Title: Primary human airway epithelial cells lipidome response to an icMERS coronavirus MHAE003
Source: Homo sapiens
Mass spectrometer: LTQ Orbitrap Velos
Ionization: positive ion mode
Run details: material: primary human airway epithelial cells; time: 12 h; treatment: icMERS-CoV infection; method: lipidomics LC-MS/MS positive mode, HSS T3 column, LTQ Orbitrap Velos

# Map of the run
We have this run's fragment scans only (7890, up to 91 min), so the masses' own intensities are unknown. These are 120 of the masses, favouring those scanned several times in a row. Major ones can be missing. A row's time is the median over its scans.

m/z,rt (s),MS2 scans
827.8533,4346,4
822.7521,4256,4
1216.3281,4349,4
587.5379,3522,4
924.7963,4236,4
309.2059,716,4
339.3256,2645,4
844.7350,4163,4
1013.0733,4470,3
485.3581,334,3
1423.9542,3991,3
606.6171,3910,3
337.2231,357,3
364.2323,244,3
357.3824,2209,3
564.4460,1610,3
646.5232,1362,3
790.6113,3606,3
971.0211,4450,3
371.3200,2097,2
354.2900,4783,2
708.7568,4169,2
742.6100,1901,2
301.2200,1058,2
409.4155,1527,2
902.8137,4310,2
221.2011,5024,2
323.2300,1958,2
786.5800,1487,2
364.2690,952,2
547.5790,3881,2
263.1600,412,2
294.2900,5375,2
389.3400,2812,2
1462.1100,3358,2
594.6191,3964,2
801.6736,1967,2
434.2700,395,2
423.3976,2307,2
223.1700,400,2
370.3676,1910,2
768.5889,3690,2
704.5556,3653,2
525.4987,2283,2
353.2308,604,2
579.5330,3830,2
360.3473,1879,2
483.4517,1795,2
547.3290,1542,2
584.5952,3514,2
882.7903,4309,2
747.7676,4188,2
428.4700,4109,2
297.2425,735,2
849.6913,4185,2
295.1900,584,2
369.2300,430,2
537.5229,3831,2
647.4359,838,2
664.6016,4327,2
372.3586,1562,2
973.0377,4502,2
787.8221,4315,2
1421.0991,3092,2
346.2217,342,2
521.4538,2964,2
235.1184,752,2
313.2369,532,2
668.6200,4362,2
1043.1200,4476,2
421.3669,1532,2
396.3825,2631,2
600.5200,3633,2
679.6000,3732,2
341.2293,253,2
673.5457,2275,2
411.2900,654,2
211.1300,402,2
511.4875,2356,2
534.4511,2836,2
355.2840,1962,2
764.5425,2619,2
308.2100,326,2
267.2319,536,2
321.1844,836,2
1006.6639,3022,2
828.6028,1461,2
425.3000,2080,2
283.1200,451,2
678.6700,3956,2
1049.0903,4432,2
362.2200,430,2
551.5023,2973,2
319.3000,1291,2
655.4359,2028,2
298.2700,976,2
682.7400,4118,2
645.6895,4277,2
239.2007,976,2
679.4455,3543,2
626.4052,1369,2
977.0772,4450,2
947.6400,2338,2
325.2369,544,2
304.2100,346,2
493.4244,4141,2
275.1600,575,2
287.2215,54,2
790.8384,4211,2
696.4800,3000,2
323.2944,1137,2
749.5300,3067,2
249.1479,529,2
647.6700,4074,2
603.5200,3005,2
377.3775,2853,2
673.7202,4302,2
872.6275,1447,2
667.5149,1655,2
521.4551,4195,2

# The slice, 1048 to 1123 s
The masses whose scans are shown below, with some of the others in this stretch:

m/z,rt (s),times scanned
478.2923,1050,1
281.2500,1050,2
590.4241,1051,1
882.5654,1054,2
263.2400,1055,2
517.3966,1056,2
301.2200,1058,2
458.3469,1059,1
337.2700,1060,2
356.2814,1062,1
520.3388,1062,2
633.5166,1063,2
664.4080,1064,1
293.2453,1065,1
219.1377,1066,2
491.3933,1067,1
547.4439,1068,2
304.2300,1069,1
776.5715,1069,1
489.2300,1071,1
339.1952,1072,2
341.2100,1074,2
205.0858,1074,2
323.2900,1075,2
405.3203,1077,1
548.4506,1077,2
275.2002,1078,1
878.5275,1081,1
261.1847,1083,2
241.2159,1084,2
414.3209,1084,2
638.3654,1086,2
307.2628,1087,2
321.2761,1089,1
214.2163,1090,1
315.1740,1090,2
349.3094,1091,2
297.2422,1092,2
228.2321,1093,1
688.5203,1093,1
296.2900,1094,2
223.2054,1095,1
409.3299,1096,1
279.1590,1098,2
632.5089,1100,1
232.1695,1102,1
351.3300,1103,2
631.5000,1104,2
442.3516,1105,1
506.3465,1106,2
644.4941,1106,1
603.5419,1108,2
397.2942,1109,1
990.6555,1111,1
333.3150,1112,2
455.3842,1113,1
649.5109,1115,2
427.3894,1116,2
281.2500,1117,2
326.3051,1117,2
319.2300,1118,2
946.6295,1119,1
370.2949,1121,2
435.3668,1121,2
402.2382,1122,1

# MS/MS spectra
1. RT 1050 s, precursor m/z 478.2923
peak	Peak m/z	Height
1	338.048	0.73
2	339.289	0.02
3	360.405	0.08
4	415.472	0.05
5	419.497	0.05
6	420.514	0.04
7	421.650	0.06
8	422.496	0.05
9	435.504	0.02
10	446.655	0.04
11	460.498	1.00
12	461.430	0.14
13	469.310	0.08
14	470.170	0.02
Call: Ion formula C23H45NO7P+; adduct and structure open. A better scan would help confirm this. Much of the strong signal is not assigned to this ion.

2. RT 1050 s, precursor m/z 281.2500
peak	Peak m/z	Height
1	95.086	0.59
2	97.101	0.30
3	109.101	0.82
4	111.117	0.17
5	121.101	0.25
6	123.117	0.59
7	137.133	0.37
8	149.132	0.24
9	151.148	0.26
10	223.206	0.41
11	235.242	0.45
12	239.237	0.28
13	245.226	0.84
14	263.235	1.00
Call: No formula scored well. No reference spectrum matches.

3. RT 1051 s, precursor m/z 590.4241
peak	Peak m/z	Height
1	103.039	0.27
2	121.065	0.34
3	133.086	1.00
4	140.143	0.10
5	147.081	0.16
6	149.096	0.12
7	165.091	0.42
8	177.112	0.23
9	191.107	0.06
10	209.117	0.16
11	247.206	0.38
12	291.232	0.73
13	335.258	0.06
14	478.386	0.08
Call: Tentatively CCCCCCCCCc1ccc(OCCOCCOCCOCCOCCOCCOCCOCCO)cc1 or a related isomer (C31H56O9, [M+NH4]+). Estimated probability 0.51.
Peak formulas, by exact mass:
  103.039 C4H7O3+
  121.065 C8H9O+
  147.081 C10H11O+
  149.096 C10H13O+
  165.091 C10H13O2+
  191.107 C12H15O2+
  209.117 C12H17O3+
  247.206 C17H27O+
  291.232 C19H31O2+
Possible structures for C31H56O9 [M+NH4]+ (probability):
  CCCCCCCCCc1ccc(OCCOCCOCCOCCOCCOCCOCCOCCO)cc1 (26%)
  CCCCCCC(C)(C)c1ccc(OCCOCCOCCOCCOCCOCCOCCOCCO)cc1 (11%)
  none of these (63%)

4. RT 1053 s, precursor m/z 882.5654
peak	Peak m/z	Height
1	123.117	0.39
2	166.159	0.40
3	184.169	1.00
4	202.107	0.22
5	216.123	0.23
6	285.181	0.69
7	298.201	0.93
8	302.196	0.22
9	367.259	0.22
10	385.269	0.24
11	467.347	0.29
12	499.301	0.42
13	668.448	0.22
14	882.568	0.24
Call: By mass alone: 166.159 C11H20N+, 123.117 C9H15+. No formula scored well. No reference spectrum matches.

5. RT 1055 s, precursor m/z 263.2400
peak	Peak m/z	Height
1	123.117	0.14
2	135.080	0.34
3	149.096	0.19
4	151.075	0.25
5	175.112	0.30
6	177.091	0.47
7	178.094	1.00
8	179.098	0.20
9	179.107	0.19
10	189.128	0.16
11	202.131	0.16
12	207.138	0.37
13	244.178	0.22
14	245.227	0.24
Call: No formula scored well. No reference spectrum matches.

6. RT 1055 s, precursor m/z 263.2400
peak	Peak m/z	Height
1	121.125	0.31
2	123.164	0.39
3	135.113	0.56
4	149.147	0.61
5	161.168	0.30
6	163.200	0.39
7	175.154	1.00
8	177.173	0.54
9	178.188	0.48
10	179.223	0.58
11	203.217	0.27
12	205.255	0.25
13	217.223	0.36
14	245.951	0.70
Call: No formula scored well. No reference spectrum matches.

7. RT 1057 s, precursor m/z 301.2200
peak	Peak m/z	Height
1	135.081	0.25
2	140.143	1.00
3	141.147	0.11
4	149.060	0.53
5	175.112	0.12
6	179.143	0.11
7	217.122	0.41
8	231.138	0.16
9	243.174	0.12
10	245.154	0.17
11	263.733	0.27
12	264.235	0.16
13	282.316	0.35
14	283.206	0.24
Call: No formula scored well. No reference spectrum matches.

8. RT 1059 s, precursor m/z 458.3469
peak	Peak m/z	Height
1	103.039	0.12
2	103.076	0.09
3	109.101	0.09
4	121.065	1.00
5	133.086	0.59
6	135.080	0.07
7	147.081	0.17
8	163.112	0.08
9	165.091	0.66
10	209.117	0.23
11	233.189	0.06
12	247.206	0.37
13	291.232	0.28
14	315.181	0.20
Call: Tentatively CCCCCCC(C)(C)c1ccc(OCCOCCOCCOCCOCCO)cc1 or a related isomer (C25H44O6, [M+NH4]+). Estimated probability 0.50. Class: Benzene and substituted derivatives.
Peak formulas, by exact mass:
  103.039 C4H7O3+
  103.076 C5H11O2+
  109.101 C8H13+
  121.065 C8H9O+
  135.080 C9H11O+
  147.081 C10H11O+
  163.112 C11H15O+
  165.091 C10H13O2+
  209.117 C12H17O3+
  247.206 C17H27O+
  315.181 C16H27O6+
Possible structures for C25H44O6 [M+NH4]+ (probability):
  CCCCCCC(C)(C)c1ccc(OCCOCCOCCOCCOCCO)cc1 (39%)
  CCCCCCCCCc1ccc(OCCOCCOCCOCCOCCO)cc1 (16%)
  none of these (45%)

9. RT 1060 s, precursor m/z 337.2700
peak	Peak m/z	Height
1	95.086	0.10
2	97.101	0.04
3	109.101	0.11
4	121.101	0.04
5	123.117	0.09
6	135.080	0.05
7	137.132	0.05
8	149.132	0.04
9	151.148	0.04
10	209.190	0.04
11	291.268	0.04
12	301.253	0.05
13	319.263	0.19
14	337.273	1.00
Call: By mass alone: 137.132 C10H17+, 123.117 C9H15+, 121.101 C9H13+, 109.101 C8H13+, 97.101 C7H13+, 95.086 C7H11+. No formula scored well. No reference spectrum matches.

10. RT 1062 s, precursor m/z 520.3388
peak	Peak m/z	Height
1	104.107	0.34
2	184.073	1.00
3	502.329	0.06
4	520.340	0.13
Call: Lipid: LPC 18:2 (C26H50NO7P, [M+H]+).
Peak formulas, by exact mass:
  104.107 C5H14NO+
  184.073 C5H15NO4P+
  502.329 C26H49NO6P+
  520.340 C26H51NO7P+ (precursor)

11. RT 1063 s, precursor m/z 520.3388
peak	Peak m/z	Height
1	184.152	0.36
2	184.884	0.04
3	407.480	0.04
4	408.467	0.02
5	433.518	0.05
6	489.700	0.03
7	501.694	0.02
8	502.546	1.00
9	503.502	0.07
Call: Ion formula C26H51NO7P+; adduct and structure open. A better scan would help confirm this. Much of the strong signal is not assigned to this ion.

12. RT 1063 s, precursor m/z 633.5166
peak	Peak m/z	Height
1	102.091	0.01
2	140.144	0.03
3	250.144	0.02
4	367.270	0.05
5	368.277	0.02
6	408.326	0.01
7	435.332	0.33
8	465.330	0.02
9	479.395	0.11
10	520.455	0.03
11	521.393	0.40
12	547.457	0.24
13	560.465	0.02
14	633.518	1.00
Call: Likely inorganic or metal-containing ion. A better scan would help confirm this. Estimated probability 0.68.

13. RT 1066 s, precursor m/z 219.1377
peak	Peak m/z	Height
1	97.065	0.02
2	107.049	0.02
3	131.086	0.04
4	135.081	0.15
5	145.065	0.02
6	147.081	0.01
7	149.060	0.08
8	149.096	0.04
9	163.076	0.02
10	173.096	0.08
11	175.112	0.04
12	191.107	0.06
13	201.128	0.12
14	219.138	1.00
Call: Ion formula C14H19O2+; adduct and structure open. Estimated probability 0.99.
Peak formulas, by exact mass:
  97.065 C6H9O+
  107.049 C7H7O+
  131.086 C10H11+
  135.081 C9H11O+
  145.065 C10H9O+
  147.081 C10H11O+
  149.060 C9H9O2+
  149.096 C10H13O+
  163.076 C10H11O2+
  173.096 C12H13O+
  175.112 C12H15O+
  191.107 C12H15O2+
  201.128 C14H17O+
  219.138 C14H19O2+ (precursor)

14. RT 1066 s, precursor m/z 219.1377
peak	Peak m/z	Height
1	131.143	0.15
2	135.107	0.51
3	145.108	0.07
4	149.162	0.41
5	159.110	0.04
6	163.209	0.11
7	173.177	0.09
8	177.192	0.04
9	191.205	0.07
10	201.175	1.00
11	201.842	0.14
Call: Ion formula C14H19O2+; adduct and structure open. A better scan would help confirm this. Much of the strong signal is not assigned to this ion.

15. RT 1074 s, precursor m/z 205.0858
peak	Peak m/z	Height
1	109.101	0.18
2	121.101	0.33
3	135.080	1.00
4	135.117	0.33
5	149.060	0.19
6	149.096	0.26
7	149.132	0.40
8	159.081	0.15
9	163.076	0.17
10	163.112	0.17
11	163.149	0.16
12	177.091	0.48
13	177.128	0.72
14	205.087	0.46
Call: Ion formula C12H13O3+; adduct and structure open. Estimated probability 0.94.
Peak formulas, by exact mass:
  121.101 C9H13+
  135.080 C9H11O+
  149.060 C9H9O2+
  149.096 C10H13O+
  159.081 C11H11O+
  163.076 C10H11O2+
  177.091 C11H13O2+
  205.087 C12H13O3+ (precursor)

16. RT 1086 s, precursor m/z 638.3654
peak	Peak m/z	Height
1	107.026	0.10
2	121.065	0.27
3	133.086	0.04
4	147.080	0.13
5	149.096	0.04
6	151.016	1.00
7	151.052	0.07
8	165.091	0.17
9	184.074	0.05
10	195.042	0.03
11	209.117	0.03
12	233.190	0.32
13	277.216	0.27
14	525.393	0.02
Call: Candidate ion formulas, none certain: C30H57NO11P+ 0.66; C35H53NNaO8+ 0.09. Under C30H57NO11P+: fragments: 277.216 C18H29O2+, 233.190 C16H25O+, 184.074 C5H15NO4P+, 165.091 C10H13O2+, 151.052 C5H12O3P+, 151.016 C4H8O4P+, 147.080 C10H11O+, 121.065 C8H9O+. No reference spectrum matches.

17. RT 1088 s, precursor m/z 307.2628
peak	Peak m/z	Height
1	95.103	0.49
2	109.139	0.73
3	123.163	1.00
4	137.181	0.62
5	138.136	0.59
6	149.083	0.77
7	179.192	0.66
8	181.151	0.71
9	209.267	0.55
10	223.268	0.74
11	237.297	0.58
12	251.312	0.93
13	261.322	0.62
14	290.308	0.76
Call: Ion formula C20H35O2+; adduct and structure open. A better scan would help confirm this. Much of the strong signal is not assigned to this ion.

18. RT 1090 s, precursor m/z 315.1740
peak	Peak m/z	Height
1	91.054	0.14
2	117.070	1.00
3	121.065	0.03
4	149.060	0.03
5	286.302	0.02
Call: Ion formula probably C23H23O+. A better scan would help confirm this. Estimated probability 0.76.
Peak formulas, by exact mass:
  91.054 C7H7+
  117.070 C9H9+

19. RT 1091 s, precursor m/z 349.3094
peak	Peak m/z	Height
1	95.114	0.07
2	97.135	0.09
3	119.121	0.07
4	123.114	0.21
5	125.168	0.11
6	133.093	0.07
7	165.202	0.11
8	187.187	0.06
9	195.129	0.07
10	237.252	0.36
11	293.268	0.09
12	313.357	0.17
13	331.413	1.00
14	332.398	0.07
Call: Ion formula C23H41O2+; adduct and structure open. A better scan would help confirm this. Much of the strong signal is not assigned to this ion.

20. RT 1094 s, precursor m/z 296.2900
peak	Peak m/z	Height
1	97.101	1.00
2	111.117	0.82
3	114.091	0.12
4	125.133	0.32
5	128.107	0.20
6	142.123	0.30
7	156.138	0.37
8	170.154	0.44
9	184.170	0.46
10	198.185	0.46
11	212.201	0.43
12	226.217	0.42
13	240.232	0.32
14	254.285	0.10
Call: No formula scored well. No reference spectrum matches.

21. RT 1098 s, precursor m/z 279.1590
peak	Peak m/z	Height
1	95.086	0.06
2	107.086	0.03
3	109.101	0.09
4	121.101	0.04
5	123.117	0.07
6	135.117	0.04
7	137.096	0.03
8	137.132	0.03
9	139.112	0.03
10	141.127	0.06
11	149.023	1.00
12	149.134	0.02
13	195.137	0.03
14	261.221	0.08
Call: Ion C16H23O4+, likely [M+H]+ of C16H22O4; structure open. Estimated probability 0.96. Class: Benzene and substituted derivatives.
Peak formulas, by exact mass:
  95.086 C7H11+
  109.101 C8H13+
  121.101 C9H13+
  123.117 C9H15+
  135.117 C10H15+
  141.127 C9H17O+
  149.023 C8H5O3+
Possible structures for C16H22O4 [M+H]+ (probability):
  Dibutyl phthalate, CCCCOC(=O)c1ccccc1C(=O)OCCCC (20%)
  Diisobutyl phthalate, CC(C)COC(=O)c1ccccc1C(=O)OCC(C)C (11%)
  MEHP, CCCCC(CC)COC(=O)c1ccccc1C(=O)O (6%)
  Octyl hydrogen phthalate, CCCCCCCCOC(=O)c1ccccc1C(=O)O (4%)
  none of these (59%)

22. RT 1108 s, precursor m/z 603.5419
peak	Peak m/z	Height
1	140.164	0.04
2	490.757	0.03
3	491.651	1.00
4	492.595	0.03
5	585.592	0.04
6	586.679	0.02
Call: Likely inorganic or metal-containing ion. Estimated probability 0.65.

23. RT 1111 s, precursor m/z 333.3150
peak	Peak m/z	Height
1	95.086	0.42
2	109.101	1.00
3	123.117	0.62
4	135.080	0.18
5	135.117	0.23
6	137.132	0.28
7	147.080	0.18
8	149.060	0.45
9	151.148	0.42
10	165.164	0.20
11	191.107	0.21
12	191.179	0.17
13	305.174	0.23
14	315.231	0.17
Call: Ion formula probably C23H41O+. Another ion of the same compound would help confirm this. Estimated probability 0.57.
Peak formulas, by exact mass:
  95.086 C7H11+
  109.101 C8H13+
  123.117 C9H15+
  135.080 C9H11O+
  135.117 C10H15+
  137.132 C10H17+
  151.148 C11H19+
  165.164 C12H21+
  191.179 C14H23+

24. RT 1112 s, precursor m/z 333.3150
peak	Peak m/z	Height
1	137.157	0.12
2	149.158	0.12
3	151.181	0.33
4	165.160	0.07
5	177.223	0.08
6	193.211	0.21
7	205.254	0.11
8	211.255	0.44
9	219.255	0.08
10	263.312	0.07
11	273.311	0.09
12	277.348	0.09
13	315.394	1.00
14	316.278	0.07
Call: Ion formula probably C23H41O+. Another ion of the same compound would help confirm this. Much of the strong signal is not assigned to this ion.

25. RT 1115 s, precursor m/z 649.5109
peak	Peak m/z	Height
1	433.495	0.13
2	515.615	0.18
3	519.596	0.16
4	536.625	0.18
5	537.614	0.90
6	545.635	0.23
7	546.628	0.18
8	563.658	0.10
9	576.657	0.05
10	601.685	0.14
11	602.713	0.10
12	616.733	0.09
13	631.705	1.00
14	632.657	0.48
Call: Likely inorganic or metal-containing ion. Estimated probability 0.65.

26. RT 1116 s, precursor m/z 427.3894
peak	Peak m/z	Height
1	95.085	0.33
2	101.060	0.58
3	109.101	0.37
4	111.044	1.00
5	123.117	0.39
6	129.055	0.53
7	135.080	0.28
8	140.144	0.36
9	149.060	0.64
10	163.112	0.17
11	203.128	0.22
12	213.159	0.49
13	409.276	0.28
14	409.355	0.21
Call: Ion formula probably C25H51N2O3+. A better scan would help confirm this. Estimated probability 0.69.
Peak formulas, by exact mass:
  95.085 C7H11+
  101.060 C5H9O2+
  109.101 C8H13+
  111.044 C6H7O2+
  123.117 C9H15+
  129.055 C6H9O3+
  135.080 C9H11O+
  140.144 C9H18N+
  149.060 C9H9O2+
  163.112 C11H15O+
  213.159 C11H21N2O2+

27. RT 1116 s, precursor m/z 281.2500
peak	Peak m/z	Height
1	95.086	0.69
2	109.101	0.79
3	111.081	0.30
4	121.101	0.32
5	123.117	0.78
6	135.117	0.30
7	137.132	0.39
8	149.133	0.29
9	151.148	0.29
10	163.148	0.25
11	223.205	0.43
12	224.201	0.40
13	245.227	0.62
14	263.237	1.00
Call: No formula scored well. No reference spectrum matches.

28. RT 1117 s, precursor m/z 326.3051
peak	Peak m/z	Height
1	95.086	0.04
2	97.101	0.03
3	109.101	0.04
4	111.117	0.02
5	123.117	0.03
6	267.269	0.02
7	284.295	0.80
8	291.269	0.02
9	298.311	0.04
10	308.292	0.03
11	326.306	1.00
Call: Ion C20H40NO2+, likely [M+H]+ of C20H39NO2; structure open. Estimated probability 0.76.
Peak formulas, by exact mass:
  95.086 C7H11+
  97.101 C7H13+
  109.101 C8H13+
  284.295 C18H38NO+
  298.311 C19H40NO+
  326.306 C20H40NO2+ (precursor)

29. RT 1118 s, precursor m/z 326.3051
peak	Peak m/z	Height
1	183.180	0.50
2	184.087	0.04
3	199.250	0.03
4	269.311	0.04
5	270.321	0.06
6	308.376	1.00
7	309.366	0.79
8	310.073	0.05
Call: Ion formula C20H40NO2+; adduct and structure open. Much of the strong signal is not assigned to this ion.

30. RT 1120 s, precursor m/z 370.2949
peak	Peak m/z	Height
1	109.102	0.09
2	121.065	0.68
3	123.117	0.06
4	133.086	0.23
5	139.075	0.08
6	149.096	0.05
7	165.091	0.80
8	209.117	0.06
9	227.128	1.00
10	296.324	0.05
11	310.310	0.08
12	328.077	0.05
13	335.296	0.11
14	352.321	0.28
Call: Candidate ion formulas, none certain: C21H40NO4+ 0.85. Under C21H40NO4+: fragment formulas: 227.128 C12H19O4+, 165.091 C10H13O2+, 149.096 C10H13O+, 139.075 C8H11O2+, 123.117 C9H15+, 121.065 C8H9O+, 109.102 C8H13+. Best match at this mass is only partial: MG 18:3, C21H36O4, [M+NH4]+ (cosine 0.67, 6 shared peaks).

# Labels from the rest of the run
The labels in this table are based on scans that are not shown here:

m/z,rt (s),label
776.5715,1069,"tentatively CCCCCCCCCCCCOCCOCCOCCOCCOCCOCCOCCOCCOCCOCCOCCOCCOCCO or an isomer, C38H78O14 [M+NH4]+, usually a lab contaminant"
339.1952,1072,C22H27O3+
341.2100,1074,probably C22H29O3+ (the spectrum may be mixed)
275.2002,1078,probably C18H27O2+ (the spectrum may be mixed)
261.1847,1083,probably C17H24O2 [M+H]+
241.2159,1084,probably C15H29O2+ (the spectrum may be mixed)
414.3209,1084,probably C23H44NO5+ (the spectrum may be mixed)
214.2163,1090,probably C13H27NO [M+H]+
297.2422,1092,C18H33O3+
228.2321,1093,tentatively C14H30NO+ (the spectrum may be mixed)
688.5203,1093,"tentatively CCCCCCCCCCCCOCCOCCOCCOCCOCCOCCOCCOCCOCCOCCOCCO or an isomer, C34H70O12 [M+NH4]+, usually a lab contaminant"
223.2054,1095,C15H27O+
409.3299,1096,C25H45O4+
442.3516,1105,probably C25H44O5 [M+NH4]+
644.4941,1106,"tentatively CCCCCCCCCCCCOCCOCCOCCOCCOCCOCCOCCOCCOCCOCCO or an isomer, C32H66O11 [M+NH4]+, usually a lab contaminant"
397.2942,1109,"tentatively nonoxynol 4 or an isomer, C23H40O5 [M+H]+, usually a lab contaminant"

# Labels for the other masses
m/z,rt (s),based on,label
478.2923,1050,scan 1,probably C23H45NO7P+ (the spectrum may be mixed)
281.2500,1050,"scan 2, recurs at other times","unassigned (perhaps background, or a peak's tail)"
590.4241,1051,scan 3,"tentatively CCCCCCCCCc1ccc(OCCOCCOCCOCCOCCOCCOCCOCCO)cc1 or an isomer, C31H56O9 [M+NH4]+, usually a lab contaminant"
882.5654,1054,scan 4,unassigned
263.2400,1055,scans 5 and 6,unassigned
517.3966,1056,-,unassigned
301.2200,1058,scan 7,unassigned
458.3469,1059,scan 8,"tentatively CCCCCCC(C)(C)c1ccc(OCCOCCOCCOCCOCCO)cc1 or an isomer, C25H44O6 [M+NH4]+, usually a lab contaminant"
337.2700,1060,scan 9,unassigned
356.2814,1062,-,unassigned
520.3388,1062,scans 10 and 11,"LPC 18:2, C26H50NO7P [M+H]+"
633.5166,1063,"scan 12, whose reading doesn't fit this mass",unassigned
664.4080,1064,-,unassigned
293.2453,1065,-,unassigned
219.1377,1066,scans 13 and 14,C14H19O2+
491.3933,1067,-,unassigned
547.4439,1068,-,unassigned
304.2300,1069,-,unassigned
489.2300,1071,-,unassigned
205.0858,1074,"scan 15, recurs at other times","C12H13O3+ (perhaps background, or a peak's tail)"
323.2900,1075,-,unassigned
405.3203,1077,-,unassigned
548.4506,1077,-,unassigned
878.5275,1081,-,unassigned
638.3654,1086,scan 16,unassigned
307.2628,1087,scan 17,probably C20H35O2+ (the spectrum may be mixed)
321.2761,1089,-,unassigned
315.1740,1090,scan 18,tentatively C23H23O+
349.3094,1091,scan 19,probably C23H41O2+ (the spectrum may be mixed)
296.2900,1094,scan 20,unassigned
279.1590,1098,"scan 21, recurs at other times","probably C16H22O4 [M+H]+ (perhaps background, or a peak's tail)"
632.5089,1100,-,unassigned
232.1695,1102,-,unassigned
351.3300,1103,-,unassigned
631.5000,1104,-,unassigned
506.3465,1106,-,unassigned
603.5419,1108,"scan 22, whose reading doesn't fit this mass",unassigned
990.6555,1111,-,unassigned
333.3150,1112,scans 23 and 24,tentatively C23H41O+
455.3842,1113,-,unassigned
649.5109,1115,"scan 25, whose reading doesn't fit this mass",unassigned
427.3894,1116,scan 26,tentatively C25H51N2O3+
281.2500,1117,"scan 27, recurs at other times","unassigned (perhaps background, or a peak's tail)"
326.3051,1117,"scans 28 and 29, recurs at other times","probably C20H39NO2 [M+H]+ (perhaps background, or a peak's tail)"
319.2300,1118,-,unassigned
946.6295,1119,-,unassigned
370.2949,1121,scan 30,unassigned
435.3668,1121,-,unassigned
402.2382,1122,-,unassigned